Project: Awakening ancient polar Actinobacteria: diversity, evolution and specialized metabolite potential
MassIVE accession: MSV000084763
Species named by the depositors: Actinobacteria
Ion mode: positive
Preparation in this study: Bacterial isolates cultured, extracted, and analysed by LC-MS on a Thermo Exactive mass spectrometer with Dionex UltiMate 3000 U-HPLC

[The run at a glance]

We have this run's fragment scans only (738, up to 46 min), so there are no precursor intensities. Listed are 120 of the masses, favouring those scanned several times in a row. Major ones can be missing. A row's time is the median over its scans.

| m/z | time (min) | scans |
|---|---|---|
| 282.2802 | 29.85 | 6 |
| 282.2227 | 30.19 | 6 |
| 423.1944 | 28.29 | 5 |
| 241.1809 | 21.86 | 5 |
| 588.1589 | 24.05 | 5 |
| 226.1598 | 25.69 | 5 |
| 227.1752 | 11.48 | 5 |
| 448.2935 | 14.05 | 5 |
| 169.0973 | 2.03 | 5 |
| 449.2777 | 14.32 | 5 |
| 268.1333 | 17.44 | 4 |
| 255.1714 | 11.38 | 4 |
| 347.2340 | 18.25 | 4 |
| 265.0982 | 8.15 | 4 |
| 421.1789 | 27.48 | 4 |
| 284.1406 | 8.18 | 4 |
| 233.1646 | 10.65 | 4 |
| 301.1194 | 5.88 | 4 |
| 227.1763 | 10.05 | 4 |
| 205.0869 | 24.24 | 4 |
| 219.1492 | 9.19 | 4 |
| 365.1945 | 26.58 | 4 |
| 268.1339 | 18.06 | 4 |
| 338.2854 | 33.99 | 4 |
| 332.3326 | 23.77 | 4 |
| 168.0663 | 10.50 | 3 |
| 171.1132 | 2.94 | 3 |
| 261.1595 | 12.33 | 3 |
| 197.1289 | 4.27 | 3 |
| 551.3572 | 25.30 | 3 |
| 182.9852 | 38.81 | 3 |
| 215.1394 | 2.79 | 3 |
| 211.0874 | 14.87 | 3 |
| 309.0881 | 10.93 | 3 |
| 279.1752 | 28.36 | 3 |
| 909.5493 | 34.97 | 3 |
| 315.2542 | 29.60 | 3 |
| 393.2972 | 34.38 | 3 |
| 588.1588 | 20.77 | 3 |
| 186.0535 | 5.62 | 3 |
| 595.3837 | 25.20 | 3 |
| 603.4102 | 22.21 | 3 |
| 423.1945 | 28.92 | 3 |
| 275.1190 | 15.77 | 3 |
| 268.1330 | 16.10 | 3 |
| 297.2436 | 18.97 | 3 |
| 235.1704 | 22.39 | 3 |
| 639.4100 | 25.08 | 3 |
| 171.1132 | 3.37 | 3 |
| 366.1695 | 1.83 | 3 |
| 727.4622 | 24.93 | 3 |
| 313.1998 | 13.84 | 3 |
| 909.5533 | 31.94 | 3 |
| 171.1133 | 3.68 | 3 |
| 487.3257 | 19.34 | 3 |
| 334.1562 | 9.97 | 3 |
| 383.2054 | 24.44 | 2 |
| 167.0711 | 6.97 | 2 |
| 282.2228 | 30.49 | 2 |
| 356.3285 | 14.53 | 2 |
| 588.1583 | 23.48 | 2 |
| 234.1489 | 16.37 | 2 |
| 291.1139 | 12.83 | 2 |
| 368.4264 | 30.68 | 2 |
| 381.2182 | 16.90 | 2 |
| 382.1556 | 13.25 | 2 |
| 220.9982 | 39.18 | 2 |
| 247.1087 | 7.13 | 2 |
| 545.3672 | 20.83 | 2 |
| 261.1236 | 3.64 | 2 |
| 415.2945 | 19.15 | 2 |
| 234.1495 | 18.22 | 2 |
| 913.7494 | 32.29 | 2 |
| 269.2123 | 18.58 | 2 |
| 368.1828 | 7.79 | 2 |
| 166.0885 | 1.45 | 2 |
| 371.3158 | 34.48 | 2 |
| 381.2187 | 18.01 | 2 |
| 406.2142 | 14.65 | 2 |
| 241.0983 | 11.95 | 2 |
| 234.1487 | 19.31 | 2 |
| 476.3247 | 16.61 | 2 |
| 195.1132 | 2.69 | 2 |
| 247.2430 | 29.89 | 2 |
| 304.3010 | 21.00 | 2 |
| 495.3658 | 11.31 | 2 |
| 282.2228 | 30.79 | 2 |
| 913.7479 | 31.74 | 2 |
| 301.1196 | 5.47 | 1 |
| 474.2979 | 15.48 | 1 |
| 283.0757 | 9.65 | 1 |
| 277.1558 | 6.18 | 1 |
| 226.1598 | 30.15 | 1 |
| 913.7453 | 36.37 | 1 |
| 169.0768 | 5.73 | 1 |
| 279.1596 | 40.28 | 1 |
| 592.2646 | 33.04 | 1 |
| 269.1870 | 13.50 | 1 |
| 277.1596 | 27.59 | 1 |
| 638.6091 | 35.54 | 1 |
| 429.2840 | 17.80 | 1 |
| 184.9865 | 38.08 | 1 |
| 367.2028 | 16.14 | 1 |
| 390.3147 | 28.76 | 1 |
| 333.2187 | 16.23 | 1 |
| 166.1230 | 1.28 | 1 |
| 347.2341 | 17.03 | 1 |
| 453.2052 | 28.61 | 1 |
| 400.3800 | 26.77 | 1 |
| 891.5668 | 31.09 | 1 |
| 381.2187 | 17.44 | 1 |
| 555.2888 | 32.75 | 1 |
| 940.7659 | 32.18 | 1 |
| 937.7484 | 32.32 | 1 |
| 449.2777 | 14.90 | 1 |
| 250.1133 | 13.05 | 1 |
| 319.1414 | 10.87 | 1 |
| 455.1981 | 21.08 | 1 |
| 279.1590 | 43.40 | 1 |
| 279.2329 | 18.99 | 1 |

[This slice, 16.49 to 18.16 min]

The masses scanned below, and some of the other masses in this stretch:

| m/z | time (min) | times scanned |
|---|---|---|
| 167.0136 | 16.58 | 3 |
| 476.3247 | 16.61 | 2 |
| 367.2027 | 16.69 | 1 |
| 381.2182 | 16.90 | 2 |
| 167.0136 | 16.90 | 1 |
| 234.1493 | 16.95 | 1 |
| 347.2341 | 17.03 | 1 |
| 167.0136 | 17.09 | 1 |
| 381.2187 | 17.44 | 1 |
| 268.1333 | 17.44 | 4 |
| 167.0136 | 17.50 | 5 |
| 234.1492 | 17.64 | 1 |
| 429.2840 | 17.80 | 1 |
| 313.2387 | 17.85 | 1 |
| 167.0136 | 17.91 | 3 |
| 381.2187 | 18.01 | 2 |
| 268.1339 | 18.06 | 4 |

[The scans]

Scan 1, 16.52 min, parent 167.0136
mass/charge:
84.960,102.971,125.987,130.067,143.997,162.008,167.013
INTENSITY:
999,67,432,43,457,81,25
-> Likely inorganic or metal-containing ion. Confidence 0.80.

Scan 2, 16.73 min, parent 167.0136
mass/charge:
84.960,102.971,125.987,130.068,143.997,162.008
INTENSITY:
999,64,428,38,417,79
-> Likely inorganic or metal-containing ion. Confidence 0.80.

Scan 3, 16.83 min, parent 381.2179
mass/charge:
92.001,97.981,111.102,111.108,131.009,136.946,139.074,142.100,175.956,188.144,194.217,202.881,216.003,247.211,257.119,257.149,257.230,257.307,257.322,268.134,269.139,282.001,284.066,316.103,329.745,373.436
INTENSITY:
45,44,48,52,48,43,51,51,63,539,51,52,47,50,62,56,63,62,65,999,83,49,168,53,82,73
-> Tentative composition C23H29N2O3+. A better scan would help confirm this. Confidence 0.71.
Peaks:
m/z 268.134 C17H18NO2+
m/z 257.119 C16H17O3+
m/z 188.144 C13H18N+

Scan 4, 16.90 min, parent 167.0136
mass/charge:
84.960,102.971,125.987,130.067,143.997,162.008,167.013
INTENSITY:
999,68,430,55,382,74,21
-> Likely inorganic or metal-containing ion. Confidence 0.80.

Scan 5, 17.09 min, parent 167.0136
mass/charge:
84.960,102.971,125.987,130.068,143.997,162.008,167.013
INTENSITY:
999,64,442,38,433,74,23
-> Likely inorganic or metal-containing ion. Confidence 0.80.

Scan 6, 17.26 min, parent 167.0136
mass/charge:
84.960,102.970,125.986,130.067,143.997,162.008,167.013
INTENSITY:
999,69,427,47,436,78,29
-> Likely inorganic or metal-containing ion. Confidence 0.80.

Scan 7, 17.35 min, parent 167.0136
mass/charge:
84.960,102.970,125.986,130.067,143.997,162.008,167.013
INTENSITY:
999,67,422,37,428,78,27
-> Likely inorganic or metal-containing ion. Confidence 0.80.

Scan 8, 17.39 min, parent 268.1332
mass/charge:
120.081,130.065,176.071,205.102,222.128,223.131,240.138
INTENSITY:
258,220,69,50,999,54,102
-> Tentative composition C17H18NO2+. Possibly formed in the source. Confidence 0.90.
Peaks:
m/z 240.138 C16H18NO+ (CO lost)
m/z 222.128 C16H16N+ (CH2O2 lost)
m/z 205.102 C16H13+ (CH5NO2 lost)
m/z 176.071 C10H10NO2+ (C7H8 lost)
m/z 130.065 C9H8N+
m/z 120.081 C8H10N+

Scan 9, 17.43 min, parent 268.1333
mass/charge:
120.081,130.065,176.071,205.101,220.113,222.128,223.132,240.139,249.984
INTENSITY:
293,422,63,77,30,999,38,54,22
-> Tentative composition C17H18NO2+. Possibly formed in the source. Confidence 0.90.
Peaks:
m/z 240.139 C16H18NO+ (CO lost)
m/z 222.128 C16H16N+ (CH2O2 lost)
m/z 205.101 C16H13+ (CH5NO2 lost)
m/z 176.071 C10H10NO2+ (C7H8 lost)
m/z 130.065 C9H8N+
m/z 120.081 C8H10N+

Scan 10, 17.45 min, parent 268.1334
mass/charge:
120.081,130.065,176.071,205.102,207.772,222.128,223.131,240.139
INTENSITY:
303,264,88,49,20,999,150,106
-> Tentative composition C17H18NO2+. Possibly formed in the source. Confidence 0.90.
Peaks:
m/z 240.139 C16H18NO+ (CO lost)
m/z 222.128 C16H16N+ (CH2O2 lost)
m/z 205.102 C16H13+ (CH5NO2 lost)
m/z 176.071 C10H10NO2+ (C7H8 lost)
m/z 130.065 C9H8N+
m/z 120.081 C8H10N+

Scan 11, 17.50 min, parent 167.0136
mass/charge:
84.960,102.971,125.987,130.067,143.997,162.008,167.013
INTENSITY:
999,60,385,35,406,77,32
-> Likely inorganic or metal-containing ion. Confidence 0.80.

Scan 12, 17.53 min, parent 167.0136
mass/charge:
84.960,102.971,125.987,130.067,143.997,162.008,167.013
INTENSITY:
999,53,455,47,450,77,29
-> Likely inorganic or metal-containing ion. Confidence 0.80.

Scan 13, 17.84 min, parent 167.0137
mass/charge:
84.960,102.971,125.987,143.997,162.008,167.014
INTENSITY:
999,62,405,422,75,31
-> Likely inorganic or metal-containing ion. Confidence 0.80.

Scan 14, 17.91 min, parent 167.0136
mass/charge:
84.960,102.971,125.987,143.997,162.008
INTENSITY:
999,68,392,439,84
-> Likely inorganic or metal-containing ion. Confidence 0.80.

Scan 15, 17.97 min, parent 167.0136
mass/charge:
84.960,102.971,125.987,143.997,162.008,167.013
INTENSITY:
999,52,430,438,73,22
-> Likely inorganic or metal-containing ion. Confidence 0.80.

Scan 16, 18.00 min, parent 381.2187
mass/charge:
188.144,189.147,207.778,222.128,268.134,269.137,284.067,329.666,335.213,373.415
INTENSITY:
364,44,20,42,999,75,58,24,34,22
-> C23H29N2O3+; most likely C23H28N2O3 as [M+H]+. No structure assigned. Confidence 0.92. Class: Carboxylic acids and derivatives.
Peaks:
m/z 268.134 C17H18NO2+
m/z 222.128 C16H16N+
m/z 188.144 C13H18N+

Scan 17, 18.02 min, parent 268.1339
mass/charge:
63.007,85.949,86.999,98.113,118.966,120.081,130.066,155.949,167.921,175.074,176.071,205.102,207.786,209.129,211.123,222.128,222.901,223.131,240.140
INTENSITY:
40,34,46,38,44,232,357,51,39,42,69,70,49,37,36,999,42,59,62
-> C17H18NO2+; most likely C17H17NO2 as [M+H]+. No structure assigned. A better scan would help confirm this. Confidence 0.72.
Peaks:
m/z 222.128 C16H16N+ (CH2O2 lost)
m/z 205.102 C16H13+ (CH5NO2 lost)
m/z 176.071 C10H10NO2+ (C7H8 lost)
m/z 130.066 C9H8N+
m/z 120.081 C8H10N+

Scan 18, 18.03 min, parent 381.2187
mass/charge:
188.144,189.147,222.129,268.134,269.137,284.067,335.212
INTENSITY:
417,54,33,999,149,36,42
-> C23H29N2O3+; most likely C23H28N2O3 as [M+H]+. No structure assigned. Confidence 0.93. Class: Carboxylic acids and derivatives.
Peaks:
m/z 335.212 C22H27N2O+ (CH2O2 lost)
m/z 268.134 C17H18NO2+
m/z 188.144 C13H18N+

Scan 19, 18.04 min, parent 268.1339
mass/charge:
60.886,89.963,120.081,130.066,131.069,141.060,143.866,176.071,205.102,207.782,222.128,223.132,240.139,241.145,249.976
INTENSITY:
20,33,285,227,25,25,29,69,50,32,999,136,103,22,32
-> Tentative composition C17H18NO2+. Possibly formed in the source. Confidence 0.90.
Peaks:
m/z 240.139 C16H18NO+ (CO lost)
m/z 222.128 C16H16N+ (CH2O2 lost)
m/z 205.102 C16H13+ (CH5NO2 lost)
m/z 176.071 C10H10NO2+ (C7H8 lost)
m/z 130.066 C9H8N+
m/z 120.081 C8H10N+

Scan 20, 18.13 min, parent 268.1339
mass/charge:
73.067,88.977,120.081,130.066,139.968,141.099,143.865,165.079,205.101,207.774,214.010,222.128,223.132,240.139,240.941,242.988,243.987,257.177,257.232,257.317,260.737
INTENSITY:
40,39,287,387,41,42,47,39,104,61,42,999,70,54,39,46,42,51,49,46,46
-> Tentative composition C17H18NO2+. A better scan would help confirm this. Confidence 0.87.
Peaks:
m/z 240.139 C16H18NO+ (CO lost)
m/z 222.128 C16H16N+ (CH2O2 lost)
m/z 205.101 C16H13+ (CH5NO2 lost)
m/z 130.066 C9H8N+
m/z 120.081 C8H10N+

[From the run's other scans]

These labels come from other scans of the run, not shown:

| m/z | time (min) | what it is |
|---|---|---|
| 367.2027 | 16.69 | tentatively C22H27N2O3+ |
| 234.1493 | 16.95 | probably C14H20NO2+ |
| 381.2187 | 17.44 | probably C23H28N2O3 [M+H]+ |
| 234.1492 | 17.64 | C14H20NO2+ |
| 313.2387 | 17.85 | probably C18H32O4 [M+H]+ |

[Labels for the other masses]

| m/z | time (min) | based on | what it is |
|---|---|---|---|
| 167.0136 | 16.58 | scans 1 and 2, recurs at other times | probably an inorganic or metal-containing ion (perhaps background, or a peak's tail) |
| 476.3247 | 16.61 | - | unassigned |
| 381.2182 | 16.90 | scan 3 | tentatively C23H29N2O3+ |
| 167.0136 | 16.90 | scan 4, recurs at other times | probably an inorganic or metal-containing ion (perhaps background, or a peak's tail) |
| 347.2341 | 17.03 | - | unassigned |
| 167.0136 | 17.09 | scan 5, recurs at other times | probably an inorganic or metal-containing ion (perhaps background, or a peak's tail) |
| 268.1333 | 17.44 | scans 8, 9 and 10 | tentatively C17H18NO2+ |
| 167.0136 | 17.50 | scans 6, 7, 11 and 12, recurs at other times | probably an inorganic or metal-containing ion (perhaps background, or a peak's tail) |
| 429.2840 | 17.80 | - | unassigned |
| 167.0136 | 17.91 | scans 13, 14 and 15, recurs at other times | probably an inorganic or metal-containing ion (perhaps background, or a peak's tail) |
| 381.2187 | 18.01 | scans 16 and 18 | probably C23H28N2O3 [M+H]+ |
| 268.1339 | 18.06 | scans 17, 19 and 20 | probably C17H17NO2 [M+H]+ |